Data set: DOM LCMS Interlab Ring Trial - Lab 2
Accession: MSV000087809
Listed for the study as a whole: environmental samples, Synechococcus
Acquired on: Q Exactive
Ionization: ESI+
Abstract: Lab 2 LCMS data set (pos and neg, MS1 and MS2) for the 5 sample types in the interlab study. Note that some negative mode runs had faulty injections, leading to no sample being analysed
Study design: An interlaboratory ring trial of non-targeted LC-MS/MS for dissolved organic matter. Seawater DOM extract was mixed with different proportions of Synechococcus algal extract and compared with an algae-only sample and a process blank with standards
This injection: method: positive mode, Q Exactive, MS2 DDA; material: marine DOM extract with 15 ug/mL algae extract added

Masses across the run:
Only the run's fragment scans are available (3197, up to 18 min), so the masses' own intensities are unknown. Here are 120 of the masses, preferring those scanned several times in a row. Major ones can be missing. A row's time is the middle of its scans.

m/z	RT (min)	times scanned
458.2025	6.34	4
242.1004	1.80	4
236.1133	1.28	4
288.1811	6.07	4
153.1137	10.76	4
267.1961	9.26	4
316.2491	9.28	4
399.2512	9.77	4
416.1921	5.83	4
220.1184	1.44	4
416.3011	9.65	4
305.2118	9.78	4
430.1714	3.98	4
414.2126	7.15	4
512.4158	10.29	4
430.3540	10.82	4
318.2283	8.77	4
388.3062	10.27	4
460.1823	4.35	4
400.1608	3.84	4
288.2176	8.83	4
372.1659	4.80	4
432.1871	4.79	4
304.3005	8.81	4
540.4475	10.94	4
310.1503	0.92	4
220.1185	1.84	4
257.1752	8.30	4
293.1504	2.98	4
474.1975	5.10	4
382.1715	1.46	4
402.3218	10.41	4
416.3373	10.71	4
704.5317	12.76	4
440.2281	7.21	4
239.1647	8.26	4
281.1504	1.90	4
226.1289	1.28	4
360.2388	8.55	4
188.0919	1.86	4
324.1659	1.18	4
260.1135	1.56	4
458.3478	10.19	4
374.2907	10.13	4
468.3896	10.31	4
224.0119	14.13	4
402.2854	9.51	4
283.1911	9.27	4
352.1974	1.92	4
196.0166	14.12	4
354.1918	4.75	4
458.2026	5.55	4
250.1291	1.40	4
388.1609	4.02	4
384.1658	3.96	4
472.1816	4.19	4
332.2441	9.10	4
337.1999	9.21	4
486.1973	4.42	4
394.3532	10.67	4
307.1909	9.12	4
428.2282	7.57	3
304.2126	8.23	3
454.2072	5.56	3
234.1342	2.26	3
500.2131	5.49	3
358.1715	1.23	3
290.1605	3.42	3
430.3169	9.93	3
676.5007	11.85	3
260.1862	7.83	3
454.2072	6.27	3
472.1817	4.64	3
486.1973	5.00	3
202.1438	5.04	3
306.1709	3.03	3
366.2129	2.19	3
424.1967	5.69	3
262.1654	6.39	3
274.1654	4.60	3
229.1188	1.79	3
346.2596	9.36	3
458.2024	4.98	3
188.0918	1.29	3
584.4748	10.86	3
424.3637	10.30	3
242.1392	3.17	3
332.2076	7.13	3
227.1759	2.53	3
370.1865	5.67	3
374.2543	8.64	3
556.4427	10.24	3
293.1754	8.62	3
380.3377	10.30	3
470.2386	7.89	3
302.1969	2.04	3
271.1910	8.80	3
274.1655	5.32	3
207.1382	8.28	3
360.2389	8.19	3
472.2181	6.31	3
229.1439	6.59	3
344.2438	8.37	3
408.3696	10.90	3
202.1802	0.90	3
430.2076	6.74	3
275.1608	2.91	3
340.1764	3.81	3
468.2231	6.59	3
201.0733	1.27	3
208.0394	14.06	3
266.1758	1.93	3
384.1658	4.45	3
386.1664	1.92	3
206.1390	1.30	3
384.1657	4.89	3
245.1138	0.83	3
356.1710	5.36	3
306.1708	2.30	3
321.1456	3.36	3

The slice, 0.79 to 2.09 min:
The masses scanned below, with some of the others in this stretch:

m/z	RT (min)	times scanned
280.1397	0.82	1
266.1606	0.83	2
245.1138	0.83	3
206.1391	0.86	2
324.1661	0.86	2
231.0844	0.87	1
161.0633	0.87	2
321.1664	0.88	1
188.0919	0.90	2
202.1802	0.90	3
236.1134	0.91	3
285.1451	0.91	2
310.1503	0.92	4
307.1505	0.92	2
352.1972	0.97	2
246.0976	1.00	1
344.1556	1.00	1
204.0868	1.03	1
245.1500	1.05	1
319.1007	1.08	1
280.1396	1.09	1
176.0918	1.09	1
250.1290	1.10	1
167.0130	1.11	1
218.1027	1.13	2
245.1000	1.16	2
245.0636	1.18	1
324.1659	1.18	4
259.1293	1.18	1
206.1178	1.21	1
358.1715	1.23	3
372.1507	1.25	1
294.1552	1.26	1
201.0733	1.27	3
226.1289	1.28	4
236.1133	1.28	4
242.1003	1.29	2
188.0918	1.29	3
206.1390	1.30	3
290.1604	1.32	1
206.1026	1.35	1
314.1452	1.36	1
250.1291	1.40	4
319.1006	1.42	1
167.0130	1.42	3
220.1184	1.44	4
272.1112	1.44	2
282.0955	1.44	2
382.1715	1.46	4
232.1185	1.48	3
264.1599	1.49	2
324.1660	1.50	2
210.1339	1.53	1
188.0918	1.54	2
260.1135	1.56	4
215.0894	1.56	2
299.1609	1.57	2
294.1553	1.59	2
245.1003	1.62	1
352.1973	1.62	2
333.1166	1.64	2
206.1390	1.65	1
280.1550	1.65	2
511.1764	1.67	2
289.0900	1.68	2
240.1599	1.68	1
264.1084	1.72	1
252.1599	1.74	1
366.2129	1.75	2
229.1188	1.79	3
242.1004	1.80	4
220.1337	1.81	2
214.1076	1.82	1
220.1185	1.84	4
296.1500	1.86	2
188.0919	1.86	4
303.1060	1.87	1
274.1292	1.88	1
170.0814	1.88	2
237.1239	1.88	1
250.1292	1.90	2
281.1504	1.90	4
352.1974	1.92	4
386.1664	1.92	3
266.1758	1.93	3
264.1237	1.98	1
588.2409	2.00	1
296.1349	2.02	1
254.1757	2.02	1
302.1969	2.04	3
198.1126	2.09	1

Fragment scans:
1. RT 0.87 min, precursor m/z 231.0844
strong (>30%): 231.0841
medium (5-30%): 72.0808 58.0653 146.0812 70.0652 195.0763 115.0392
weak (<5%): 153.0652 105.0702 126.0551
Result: Low-mass fragments fit 126.0551 C6H8NO2+, 105.0702 C8H9+, 72.0808 C4H10N+, 70.0652 C4H8N+, 58.0653 C3H8N+.

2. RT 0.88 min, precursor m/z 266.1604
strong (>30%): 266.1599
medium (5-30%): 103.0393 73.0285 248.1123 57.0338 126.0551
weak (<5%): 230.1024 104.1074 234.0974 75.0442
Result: Likely formula C11H24NO6 ([M]+, ion C11H24NO6+).
Fragment ions:
- 57.0338 C3H5O+
- 73.0285 C3H5O2+
- 75.0442 C3H7O2+
- 103.0393 C4H7O3+
- 104.1074 C5H14NO+
- 126.0551 C6H8NO2+
- 266.1599 precursor

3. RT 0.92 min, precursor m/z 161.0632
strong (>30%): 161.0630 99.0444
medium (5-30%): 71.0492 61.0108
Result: Best ion formula, uncertain: C7H13O2S+.
Fragment ions:
- 61.0108 C2H5S+
- 71.0492 C4H7O+ (C3H6OS lost)
- 99.0444 C5H7O2+ (C2H6S lost)
- 161.0630 precursor
Ranked candidates for C7H13O2S [M]+:
- 0.10 [(E)-4-methoxy-4-oxobut-2-enyl]-dimethylsulfanium, COC(=O)C=CC[S+](C)C
- 0.05 C=C(C[S+](C)C)C(=O)OC (in silico)
- 0.04 CC(=O)C(=O)CC[S+](C)C (in silico)
- 0.81 something else

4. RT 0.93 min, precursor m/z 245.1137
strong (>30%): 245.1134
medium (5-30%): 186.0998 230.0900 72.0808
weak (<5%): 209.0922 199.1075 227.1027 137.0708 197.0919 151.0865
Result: Likely Palythine, COC1=C(NCC(=O)O)CC(O)(CO)CC1=N (C10H16N2O5, [M+H]+). Class: Carboxylic acids and derivatives.
Fragment ions:
- 72.0808 C4H10N+
- 137.0708 C7H9N2O+
- 151.0865 C8H11N2O+ (C2H6O4 lost)
- 197.0919 C9H13N2O3+ (CH4O2 lost)
- 199.1075 C9H15N2O3+ (CH2O2 lost)
- 209.0922 C10H13N2O3+ (2 H2O lost)
- 227.1027 C10H15N2O4+ (H2O lost)
- 230.0900 C9H14N2O5+•
- 245.1134 precursor
Ranked candidates for C10H16N2O5 [M+H]+:
- 0.79 Palythine, COC1=C(NCC(=O)O)CC(O)(CO)CC1=N
- 0.21 something else

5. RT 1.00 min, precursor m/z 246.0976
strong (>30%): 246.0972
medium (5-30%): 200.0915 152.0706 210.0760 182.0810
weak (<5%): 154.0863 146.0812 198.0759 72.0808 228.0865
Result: [M+H]+ of C10H15NO6; best candidate, uncertain: Mycosporine glycine, COC1=C(NCC(=O)O)CC(O)(CO)CC1=O. Class: Carboxylic acids and derivatives.
Fragment ions:
- 72.0808 C4H10N+
- 146.0812 C6H12NO3+
- 152.0706 C8H10NO2+ (C2H6O4 lost)
- 154.0863 C8H12NO2+ (C2H4O4 lost)
- 182.0810 C9H12NO3+ (CH2O2 + H2O lost)
- 198.0759 C9H12NO4+ (CH4O2 lost)
- 200.0915 C9H14NO4+ (CH2O2 lost)
- 210.0760 C10H12NO4+ (2 H2O lost)
- 228.0865 C10H14NO5+ (H2O lost)
- 246.0972 precursor
Ranked candidates for C10H15NO6 [M+H]+:
- 0.53 Mycosporine glycine, COC1=C(NCC(=O)O)CC(O)(CO)CC1=O
- 0.47 something else

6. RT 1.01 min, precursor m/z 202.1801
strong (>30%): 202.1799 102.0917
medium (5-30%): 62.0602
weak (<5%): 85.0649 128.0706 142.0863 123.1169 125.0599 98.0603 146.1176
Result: Likely 4-Hydroxy-1-(2-hydroxyethyl)-2,2,6,6-tetramethylpiperidine, CC1(C)CC(O)CC(C)(C)N1CCO (C11H23NO2, [M+H]+). Class: Piperidines.
Fragment ions:
- 62.0602 C2H8NO+
- 85.0649 C5H9O+
- 98.0603 C5H8NO+
- 102.0917 C5H12NO+
- 123.1169 C9H15+
- 146.1176 C7H16NO2+ (C4H8 lost)
- 202.1799 precursor
Ranked candidates for C11H23NO2 [M+H]+:
- 0.76 4-Hydroxy-1-(2-hydroxyethyl)-2,2,6,6-tetramethylpiperidine, CC1(C)CC(O)CC(C)(C)N1CCO
- 0.04 1-(2-hydroxyethyl)-2,2,5,6-tetramethylpiperidin-4-ol, CC1C(O)CC(C)(C)N(CCO)C1C
- 0.04 1-(2-hydroxyethyl)-2,2,5,5-tetramethylpiperidin-4-ol, CC1(C)CN(CCO)C(C)(C)CC1O
- 0.16 something else

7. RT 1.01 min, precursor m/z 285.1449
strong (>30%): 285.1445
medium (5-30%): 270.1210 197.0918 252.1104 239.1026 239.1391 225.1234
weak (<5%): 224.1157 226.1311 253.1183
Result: Likely Palythene, CC=CNC1=C(OC)C(=NCC(=O)O)CC(O)(CO)C1 (C13H20N2O5, [M+H]+). Class: Carboxylic acids and derivatives.
Fragment ions:
- 197.0918 C9H13N2O3+ (C4H8O2 lost)
- 224.1157 C11H16N2O3+•
- 225.1234 C11H17N2O3+ (C2H4O2 lost)
- 226.1311 C11H18N2O3+•
- 239.1026 C11H15N2O4+ (C2H6O lost)
- 239.1391 C12H19N2O3+ (CH2O2 lost)
- 252.1104 C12H16N2O4+•
- 253.1183 C12H17N2O4+ (CH4O lost)
- 270.1210 C12H18N2O5+•
- 285.1445 precursor
Ranked candidates for C13H20N2O5 [M+H]+:
- 0.76 Palythene, CC=CNC1=C(OC)C(=NCC(=O)O)CC(O)(CO)C1
- 0.24 something else

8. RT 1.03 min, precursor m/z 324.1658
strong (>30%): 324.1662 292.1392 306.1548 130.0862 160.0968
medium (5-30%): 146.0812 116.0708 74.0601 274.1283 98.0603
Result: Ion formula C13H26NO8+; adduct and structure open. Class: Organooxygen compounds. This scan alone may not settle the call.
Fragment ions:
- 74.0601 C3H8NO+
- 98.0603 C5H8NO+
- 116.0708 C5H10NO2+
- 130.0862 C6H12NO2+
- 146.0812 C6H12NO3+
- 160.0968 C7H14NO3+
- 274.1283 C12H20NO6+
- 292.1392 C12H22NO7+ (CH4O lost)
- 306.1548 C13H24NO7+ (H2O lost)
- 324.1662 precursor

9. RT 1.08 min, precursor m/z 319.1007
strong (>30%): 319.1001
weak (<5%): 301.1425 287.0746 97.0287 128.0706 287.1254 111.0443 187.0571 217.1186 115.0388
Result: Losses from the precursor: CH4O to 287.0746, C5H8O4 to 187.0571. Low-mass fragments fit 128.0706 C6H10NO2+, 115.0388 C5H7O3+, 111.0443 C6H7O2+, 97.0287 C5H5O2+.

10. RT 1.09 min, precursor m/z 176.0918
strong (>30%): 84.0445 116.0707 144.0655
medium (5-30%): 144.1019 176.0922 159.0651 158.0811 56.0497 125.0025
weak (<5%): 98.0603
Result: [M+H]+ of C7H13NO4; best candidate, uncertain: dimethyl 2-aminopentanedioate, COC(=O)CCC(N)C(=O)OC. Class: Carboxylic acids and derivatives.
Fragment ions:
- 56.0497 C3H6N+
- 84.0445 C4H6NO+ (C3H8O3 lost)
- 98.0603 C5H8NO+ (C2H6O3 lost)
- 116.0707 C5H10NO2+ (C2H4O2 lost)
- 144.0655 C6H10NO3+ (CH4O lost)
- 158.0811 C7H12NO3+ (H2O lost)
- 159.0651 C7H11O4+ (NH3 lost)
- 176.0922 precursor
Ranked candidates for C7H13NO4 [M+H]+:
- 0.70 dimethyl 2-aminopentanedioate, COC(=O)CCC(N)C(=O)OC
- 0.30 something else

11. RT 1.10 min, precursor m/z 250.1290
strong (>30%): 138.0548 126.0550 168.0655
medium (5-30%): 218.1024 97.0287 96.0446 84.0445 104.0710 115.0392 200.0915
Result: [M+H]+ of C10H19NO6; a weak lead is COC1OC(CO)C(OC)C(O)C1NC(C)=O or something close to it. Class: Organooxygen compounds.
Fragment ions:
- 84.0445 C4H6NO+
- 96.0446 C5H6NO+
- 97.0287 C5H5O2+
- 104.0710 C4H10NO2+
- 115.0392 C5H7O3+
- 126.0550 C6H8NO2+
- 138.0548 C7H8NO2+
- 168.0655 C8H10NO3+
- 200.0915 C9H14NO4+
- 218.1024 C9H16NO5+ (CH4O lost)

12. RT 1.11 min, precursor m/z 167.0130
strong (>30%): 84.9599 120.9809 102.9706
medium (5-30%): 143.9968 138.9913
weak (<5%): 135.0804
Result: Reads as inorganic or metal-containing ion.

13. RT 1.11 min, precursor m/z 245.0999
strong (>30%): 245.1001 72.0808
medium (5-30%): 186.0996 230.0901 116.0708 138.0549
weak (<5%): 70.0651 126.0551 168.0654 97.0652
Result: Best ion formula, uncertain: C9H18NaO6+.

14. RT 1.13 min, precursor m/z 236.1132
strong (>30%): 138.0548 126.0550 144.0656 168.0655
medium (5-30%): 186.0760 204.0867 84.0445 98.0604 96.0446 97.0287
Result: Likely Methyl 2-acetamido-2-deoxy-glucopyranoside, COC1OC(CO)C(O)C(O)C1NC(C)=O or a close isomer (C9H17NO6, [M+H]+). Class: Organooxygen compounds.
Fragment ions:
- 84.0445 C4H6NO+
- 96.0446 C5H6NO+
- 97.0287 C5H5O2+
- 98.0604 C5H8NO+
- 126.0550 C6H8NO2+
- 138.0548 C7H8NO2+
- 144.0656 C6H10NO3+ (C3H8O3 lost)
- 168.0655 C8H10NO3+
- 186.0760 C8H12NO4+
- 204.0867 C8H14NO5+ (CH4O lost)

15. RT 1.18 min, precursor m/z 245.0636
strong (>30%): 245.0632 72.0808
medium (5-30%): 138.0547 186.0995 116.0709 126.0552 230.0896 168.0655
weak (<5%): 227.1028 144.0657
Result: Low-mass fragments fit 126.0552 C6H8NO2+.

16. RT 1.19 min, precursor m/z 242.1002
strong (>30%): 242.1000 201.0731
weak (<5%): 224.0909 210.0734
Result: Likely formula C9H17NO5 ([M+Na]+, ion C9H17NNaO5+). Class: Organooxygen compounds. This ion alone may not settle the call.
Fragment ions:
- 201.0731 C7H14NaO5+ (C2H3N lost)
- 210.0734 C8H13NNaO4+ (CH4O lost)
- 242.1000 precursor

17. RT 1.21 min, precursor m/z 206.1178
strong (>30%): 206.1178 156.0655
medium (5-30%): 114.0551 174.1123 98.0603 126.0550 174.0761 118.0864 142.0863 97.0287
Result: Likely formula C12H15NO2 ([M+H]+, ion C12H16NO2+).
Fragment ions:
- 97.0287 C5H5O2+
- 98.0603 C5H8NO+
- 114.0551 C5H8NO2+ (C7H8 lost)
- 118.0864 C5H12NO2+ (C7H4 lost)
- 126.0550 C6H8NO2+ (C6H8 lost)
- 142.0863 C7H12NO2+ (C5H4 lost)
- 206.1178 precursor

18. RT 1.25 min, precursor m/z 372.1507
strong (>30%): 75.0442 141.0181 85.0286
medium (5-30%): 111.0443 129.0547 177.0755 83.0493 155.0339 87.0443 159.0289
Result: [M+NH4]+ of C13H22O11; a weak lead is COC1OC(C(=O)O)C(OC2OC(C)C(O)C(O)C2O)C(O)C1O or something close to it. Class: Organooxygen compounds.
Fragment ions:
- 75.0442 C3H7O2+
- 83.0493 C5H7O+
- 85.0286 C4H5O2+
- 87.0443 C4H7O2+
- 111.0443 C6H7O2+
- 129.0547 C6H9O3+
- 141.0181 C6H5O4+
- 155.0339 C7H7O4+
- 159.0289 C6H7O5+
- 177.0755 C7H13O5+

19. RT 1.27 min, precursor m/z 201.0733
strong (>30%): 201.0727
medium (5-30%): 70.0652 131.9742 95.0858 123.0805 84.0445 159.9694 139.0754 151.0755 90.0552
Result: Low-mass fragments fit 90.0552 C3H8NO2+, 84.0445 C4H6NO+, 70.0652 C4H8N+.

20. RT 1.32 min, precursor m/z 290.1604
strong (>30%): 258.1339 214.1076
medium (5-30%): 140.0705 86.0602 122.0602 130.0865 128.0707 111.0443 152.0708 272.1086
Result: Likely formula C13H23NO6 ([M+H]+, ion C13H24NO6+).
Fragment ions:
- 86.0602 C4H8NO+
- 111.0443 C6H7O2+
- 122.0602 C7H8NO+
- 128.0707 C6H10NO2+
- 130.0865 C6H12NO2+
- 140.0705 C7H10NO2+
- 152.0708 C8H10NO2+
- 214.1076 C10H16NO4+ (C3H8O2 lost)
- 258.1339 C12H20NO5+ (CH4O lost)

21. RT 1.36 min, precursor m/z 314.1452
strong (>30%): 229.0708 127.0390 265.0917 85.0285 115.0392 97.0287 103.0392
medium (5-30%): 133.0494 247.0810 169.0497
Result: [M+NH4]+ of C11H20O9; a weak lead is COC(=O)C1(OC)CC(O)C(O)C(C(O)C(O)CO)O1 or something close to it. Class: Organooxygen compounds.
Fragment ions:
- 85.0285 C4H5O2+
- 97.0287 C5H5O2+
- 103.0392 C4H7O3+
- 115.0392 C5H7O3+
- 127.0390 C6H7O3+
- 133.0494 C5H9O4+
- 169.0497 C8H9O4+
- 229.0708 C10H13O6+
- 247.0810 C10H15O7+
- 265.0917 C10H17O8+
Ranked candidates for C11H20O9 [M+NH4]+:
- 0.20 COC(=O)C1(OC)CC(O)C(O)C(C(O)C(O)CO)O1
- 0.80 something else

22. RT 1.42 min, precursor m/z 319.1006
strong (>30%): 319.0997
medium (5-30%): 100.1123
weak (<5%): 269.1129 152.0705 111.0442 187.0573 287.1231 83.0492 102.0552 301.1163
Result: Appears at about the same time as scan 21, and the two masses fit one molecule, C11H20O9, as [M+NH4]+ there and [M+Na]+ here. Going by this scan only: Losses from the precursor: C5H8O4 to 187.0573. Low-mass fragments fit 111.0442 C6H7O2+, 102.0552 C4H8NO2+, 100.1123 C6H14N+, 83.0492 C5H7O+.

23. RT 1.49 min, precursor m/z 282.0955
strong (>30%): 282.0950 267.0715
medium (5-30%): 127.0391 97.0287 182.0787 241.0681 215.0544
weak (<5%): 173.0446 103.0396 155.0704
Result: Likely formula C11H17NO6 ([M+Na]+, ion C11H17NNaO6+). Class: Carboxylic acids and derivatives. This ion alone may not settle the call.
Fragment ions:
- 97.0287 C5H5O2+
- 103.0396 C4H7O3+
- 127.0391 C6H7O3+
- 155.0704 C8H11O3+
- 173.0446 C7H9O5+
- 182.0787 C7H13NNaO3+
- 215.0544 C9H11O6+ (C2H6NNa lost)
- 241.0681 C9H14NaO6+ (C2H3N lost)
- 267.0715 C10H14NNaO6+•
- 282.0950 precursor

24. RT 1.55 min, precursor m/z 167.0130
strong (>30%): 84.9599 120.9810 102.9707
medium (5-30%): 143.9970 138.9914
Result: Reads as inorganic or metal-containing ion.

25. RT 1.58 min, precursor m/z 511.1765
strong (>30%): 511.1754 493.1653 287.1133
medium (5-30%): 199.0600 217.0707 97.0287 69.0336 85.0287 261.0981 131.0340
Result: Losses from the precursor: H2O to 493.1653. Formula candidates: C19H31N2O14+ 0.61. If C19H31N2O14+: assigned ions: 493.1653 C19H29N2O13+, 287.1133 C13H19O7+, 261.0981 C11H17O7+, 217.0707 C9H13O6+, 199.0600 C9H11O5+, 131.0340 C5H7O4+, 97.0287 C5H5O2+, 85.0287 C4H5O2+, 69.0336 C4H5O+.

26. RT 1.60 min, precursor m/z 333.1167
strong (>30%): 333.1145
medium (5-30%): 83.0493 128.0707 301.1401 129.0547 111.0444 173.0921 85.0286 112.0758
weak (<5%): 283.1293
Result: Best ion formula, uncertain: C12H22NaO9+.

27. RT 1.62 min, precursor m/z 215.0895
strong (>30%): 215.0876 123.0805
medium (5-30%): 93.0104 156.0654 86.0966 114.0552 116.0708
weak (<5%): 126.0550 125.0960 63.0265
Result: No annotation.

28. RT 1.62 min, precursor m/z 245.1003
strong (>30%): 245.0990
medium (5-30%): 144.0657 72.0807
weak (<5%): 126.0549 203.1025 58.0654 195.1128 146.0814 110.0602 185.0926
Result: Ion formula C9H18NaO6+; adduct and structure open. This ion alone may not settle the call.

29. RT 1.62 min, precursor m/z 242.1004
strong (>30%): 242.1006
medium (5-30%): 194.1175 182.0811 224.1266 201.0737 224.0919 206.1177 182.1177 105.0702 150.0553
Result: Best ion formula, uncertain: C9H17NNaO5+. This scan alone may not settle the call.

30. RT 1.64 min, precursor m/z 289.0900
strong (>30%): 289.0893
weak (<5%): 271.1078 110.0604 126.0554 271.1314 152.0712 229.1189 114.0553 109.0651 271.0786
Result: Losses from the precursor: H2O to 271.0786. Low-mass fragments fit 152.0712 C8H10NO2+, 126.0554 C6H8NO2+, 114.0553 C5H8NO2+, 110.0604 C6H8NO+, 109.0651 C7H9O+.

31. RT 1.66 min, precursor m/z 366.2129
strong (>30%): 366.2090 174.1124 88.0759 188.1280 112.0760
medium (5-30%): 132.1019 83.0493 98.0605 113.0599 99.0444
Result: Formula candidates: C16H32NO8+ 0.88. If C16H32NO8+: assigned product ions: 188.1280 C9H18NO3+, 174.1124 C8H16NO3+, 113.0599 C6H9O2+, 99.0444 C5H7O2+, 83.0493 C5H7O+.

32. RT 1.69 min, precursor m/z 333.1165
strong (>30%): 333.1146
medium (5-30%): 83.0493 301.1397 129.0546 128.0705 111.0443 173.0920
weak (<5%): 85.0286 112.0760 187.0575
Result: Losses from the precursor: C6H10O4 to 187.0575. Low-mass fragments fit 173.0920 C7H13N2O3+, 129.0546 C6H9O3+, 112.0760 C6H10NO+, 111.0443 C6H7O2+, 85.0286 C4H5O2+, 83.0493 C5H7O+.

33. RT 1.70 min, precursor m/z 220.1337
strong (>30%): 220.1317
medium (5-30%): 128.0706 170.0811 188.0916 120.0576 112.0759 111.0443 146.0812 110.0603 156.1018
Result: Low-mass fragments fit 128.0706 C6H10NO2+, 112.0759 C6H10NO+, 111.0443 C6H7O2+, 110.0603 C6H8NO+.

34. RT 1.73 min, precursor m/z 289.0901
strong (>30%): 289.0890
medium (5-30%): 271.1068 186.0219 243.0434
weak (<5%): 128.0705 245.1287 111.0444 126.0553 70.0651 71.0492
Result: Best ion formula, uncertain: C10H18NaO8+. This ion alone may not settle the call.

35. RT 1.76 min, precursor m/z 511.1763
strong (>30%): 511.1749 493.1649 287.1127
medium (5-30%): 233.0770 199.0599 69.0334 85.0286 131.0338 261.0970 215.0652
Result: Losses from the precursor: H2O to 493.1649. Low-mass fragments fit 85.0286 C4H5O2+, 69.0334 C4H5O+.

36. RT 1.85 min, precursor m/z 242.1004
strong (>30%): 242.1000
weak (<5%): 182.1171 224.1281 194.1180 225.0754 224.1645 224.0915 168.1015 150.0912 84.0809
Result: Ion formula C9H17NNaO5+; adduct and structure open. This ion alone may not settle the call.

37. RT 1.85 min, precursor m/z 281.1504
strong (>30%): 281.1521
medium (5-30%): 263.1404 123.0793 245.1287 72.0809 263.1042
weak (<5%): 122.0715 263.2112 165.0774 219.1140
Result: Losses from the precursor: H2O to 263.1404, 2 H2O to 245.1287. Low-mass fragments fit 122.0715 C6H8N3+, 72.0809 C4H10N+.

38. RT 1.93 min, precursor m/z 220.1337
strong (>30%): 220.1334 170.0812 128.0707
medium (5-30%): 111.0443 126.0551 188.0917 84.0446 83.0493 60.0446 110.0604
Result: Likely formula C13H17NO2 ([M+H]+, ion C13H18NO2+).
Fragment ions:
- 60.0446 C2H6NO+
- 83.0493 C5H7O+
- 84.0446 C4H6NO+
- 110.0604 C6H8NO+
- 111.0443 C6H7O2+
- 126.0551 C6H8NO2+ (C7H10 lost)
- 128.0707 C6H10NO2+ (C7H8 lost)
- 220.1334 precursor

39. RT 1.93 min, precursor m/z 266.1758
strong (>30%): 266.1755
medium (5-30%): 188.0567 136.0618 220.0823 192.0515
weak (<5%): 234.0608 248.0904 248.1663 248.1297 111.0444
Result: Best ion formula, uncertain: C15H24NO3+. This scan alone may not settle the call.

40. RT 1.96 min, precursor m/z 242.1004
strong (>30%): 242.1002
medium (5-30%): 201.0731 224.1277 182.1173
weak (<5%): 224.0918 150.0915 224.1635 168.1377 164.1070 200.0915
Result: Ion formula C9H17NNaO5+; adduct and structure open. This ion alone may not settle the call.

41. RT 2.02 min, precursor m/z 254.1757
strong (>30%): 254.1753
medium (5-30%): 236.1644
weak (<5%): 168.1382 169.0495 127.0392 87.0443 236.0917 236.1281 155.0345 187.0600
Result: Likely formula C14H23NO3 ([M+H]+, ion C14H24NO3+).
Fragment ions:
- 87.0443 C4H7O2+
- 127.0392 C6H7O3+
- 168.1382 C10H18NO+ (C4H6O2 lost)
- 236.1644 C14H22NO2+ (H2O lost)
- 254.1753 precursor

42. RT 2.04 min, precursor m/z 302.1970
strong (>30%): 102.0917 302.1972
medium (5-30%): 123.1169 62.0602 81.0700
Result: [M+H]+ of C15H27NO5; best candidate, uncertain: CC1(C)CC(OC(=O)CCC(=O)O)CC(C)(C)N1CCO.
Fragment ions:
- 62.0602 C2H8NO+
- 81.0700 C6H9+
- 102.0917 C5H12NO+
- 123.1169 C9H15+
- 302.1972 precursor
Ranked candidates for C15H27NO5 [M+H]+:
- 0.65 CC1(C)CC(OC(=O)CCC(=O)O)CC(C)(C)N1CCO
- 0.05 CC1(C)CC(O)CC(C)(C)N1CCOC(=O)CCC(=O)O
- 0.04 CCON1C(C)(C)CC(OC(=O)CCC(=O)O)CC1(C)C
- 0.03 CC(O)N1C(C)(C)CC(OC(=O)CCC(=O)O)CC1(C)C
- 0.23 something else

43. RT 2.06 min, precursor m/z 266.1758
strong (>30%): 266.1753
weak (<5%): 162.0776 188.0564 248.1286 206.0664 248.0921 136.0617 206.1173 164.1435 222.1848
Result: Best ion formula, uncertain: C15H24NO3+.

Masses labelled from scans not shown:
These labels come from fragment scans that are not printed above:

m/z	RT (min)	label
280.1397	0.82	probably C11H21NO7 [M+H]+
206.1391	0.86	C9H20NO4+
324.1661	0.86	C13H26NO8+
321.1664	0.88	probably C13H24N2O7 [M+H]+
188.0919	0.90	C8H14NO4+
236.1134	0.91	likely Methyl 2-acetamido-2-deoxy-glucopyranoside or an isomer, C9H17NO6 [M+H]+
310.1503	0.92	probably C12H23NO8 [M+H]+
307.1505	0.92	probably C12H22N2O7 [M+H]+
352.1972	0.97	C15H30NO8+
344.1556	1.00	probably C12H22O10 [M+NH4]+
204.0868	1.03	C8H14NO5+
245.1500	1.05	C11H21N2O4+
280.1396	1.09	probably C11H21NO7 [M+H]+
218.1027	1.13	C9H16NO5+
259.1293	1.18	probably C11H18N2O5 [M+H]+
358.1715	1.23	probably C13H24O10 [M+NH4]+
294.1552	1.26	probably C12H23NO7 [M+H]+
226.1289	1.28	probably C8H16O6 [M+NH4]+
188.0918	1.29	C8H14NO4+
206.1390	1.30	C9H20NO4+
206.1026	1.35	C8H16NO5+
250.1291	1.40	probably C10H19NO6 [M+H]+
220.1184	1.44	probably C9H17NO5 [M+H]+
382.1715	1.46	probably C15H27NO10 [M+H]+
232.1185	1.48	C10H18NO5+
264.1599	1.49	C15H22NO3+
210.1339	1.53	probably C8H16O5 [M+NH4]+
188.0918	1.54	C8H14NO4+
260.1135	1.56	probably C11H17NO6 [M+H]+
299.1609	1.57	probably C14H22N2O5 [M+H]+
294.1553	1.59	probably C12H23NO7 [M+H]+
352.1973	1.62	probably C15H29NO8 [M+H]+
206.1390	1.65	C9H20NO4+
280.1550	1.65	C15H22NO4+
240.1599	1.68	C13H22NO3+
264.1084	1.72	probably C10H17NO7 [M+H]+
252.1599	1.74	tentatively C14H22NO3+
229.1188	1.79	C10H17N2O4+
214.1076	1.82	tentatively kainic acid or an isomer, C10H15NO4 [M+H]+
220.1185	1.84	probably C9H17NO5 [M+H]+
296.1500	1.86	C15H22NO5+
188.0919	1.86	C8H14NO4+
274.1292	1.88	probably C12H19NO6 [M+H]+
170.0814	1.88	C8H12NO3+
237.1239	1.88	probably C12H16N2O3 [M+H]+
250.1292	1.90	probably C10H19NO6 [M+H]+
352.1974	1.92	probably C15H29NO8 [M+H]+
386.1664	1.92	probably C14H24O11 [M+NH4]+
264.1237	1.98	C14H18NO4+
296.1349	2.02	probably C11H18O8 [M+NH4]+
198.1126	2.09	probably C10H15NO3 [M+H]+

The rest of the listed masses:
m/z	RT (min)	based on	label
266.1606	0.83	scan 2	probably C11H24NO6 [M]+
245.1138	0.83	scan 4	likely Palythine, C10H16N2O5 [M+H]+
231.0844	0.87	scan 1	unknown
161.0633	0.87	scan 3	tentatively C7H13O2S+
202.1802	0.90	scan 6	likely 4-Hydroxy-1-(2-hydroxyethyl)-2,2,6,6-tetramethylpiperidine, C11H23NO2 [M+H]+, usually a lab contaminant
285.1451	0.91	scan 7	likely Palythene, C13H20N2O5 [M+H]+
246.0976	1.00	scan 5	tentatively Mycosporine glycine, C10H15NO6 [M+H]+
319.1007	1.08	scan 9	unknown
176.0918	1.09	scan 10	tentatively dimethyl 2-aminopentanedioate, C7H13NO4 [M+H]+
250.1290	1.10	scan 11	tentatively COC1OC(CO)C(OC)C(O)C1NC(C)=O or an isomer, C10H19NO6 [M+H]+
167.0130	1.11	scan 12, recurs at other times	probably an inorganic or metal-containing ion (perhaps background, or a peak's tail)
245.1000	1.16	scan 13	tentatively C9H18NaO6+
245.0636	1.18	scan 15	unknown
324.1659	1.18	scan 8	probably C13H26NO8+
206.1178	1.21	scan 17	probably C12H15NO2 [M+H]+
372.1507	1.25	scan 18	tentatively COC1OC(C(=O)O)C(OC2OC(C)C(O)C(O)C2O)C(O)C1O or an isomer, C13H22O11 [M+NH4]+
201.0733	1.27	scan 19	unknown
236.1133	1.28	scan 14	likely Methyl 2-acetamido-2-deoxy-glucopyranoside or an isomer, C9H17NO6 [M+H]+
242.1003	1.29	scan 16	probably C9H17NO5 [M+Na]+
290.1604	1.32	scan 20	probably C13H23NO6 [M+H]+
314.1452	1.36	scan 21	tentatively COC(=O)C1(OC)CC(O)C(O)C(C(O)C(O)CO)O1 or an isomer, C11H20O9 [M+NH4]+
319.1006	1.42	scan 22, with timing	probably [M+Na]+ of the molecule that gives 314.1452 (tentatively COC(=O)C1(OC)CC(O)C(O)C(C(O)C(O)CO)O1 or an isomer)
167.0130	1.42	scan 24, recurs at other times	probably an inorganic or metal-containing ion (perhaps background, or a peak's tail)
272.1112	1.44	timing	probably [M+Na]+ of the molecule that gives 250.1291 (C10H19NO6)
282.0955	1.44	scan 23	probably C11H17NO6 [M+Na]+
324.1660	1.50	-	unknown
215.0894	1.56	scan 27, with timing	probably [M+Na]+ of the molecule that gives 210.1339 (C8H16O5)
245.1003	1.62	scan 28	probably C9H18NaO6+
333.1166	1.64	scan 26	tentatively C12H22NaO9+
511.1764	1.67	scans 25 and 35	unknown
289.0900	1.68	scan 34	tentatively C10H18NaO8+
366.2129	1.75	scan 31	unknown
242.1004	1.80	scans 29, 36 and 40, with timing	probably [M+Na]+ of the molecule that gives 220.1185 (C9H17NO5)
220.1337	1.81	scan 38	probably C13H17NO2 [M+H]+
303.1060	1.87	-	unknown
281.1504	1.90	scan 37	unknown
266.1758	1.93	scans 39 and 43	tentatively C15H24NO3+
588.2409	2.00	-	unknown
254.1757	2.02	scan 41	probably C14H23NO3 [M+H]+
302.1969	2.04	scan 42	tentatively CC1(C)CC(OC(=O)CCC(=O)O)CC(C)(C)N1CCO, C15H27NO5 [M+H]+, usually a lab contaminant

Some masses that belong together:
- At 1.36 min, 2 masses probably come from one molecule, tentatively COC(=O)C1(OC)CC(O)C(O)C(C(O)C(O)CO)O1 or an isomer (C11H20O9): 314.1452 [M+NH4]+ and 319.1006 [M+Na]+.
- At 1.40 min, 2 masses probably come from one molecule, C10H19NO6: 250.1291 [M+H]+ and 272.1112 [M+Na]+.
- At 1.53 min, 2 masses probably come from one molecule, C8H16O5: 210.1339 [M+NH4]+ and 215.0894 [M+Na]+.
- At 1.84 min, 2 masses probably come from one molecule, C9H17NO5: 220.1185 [M+H]+ and 242.1004 [M+Na]+.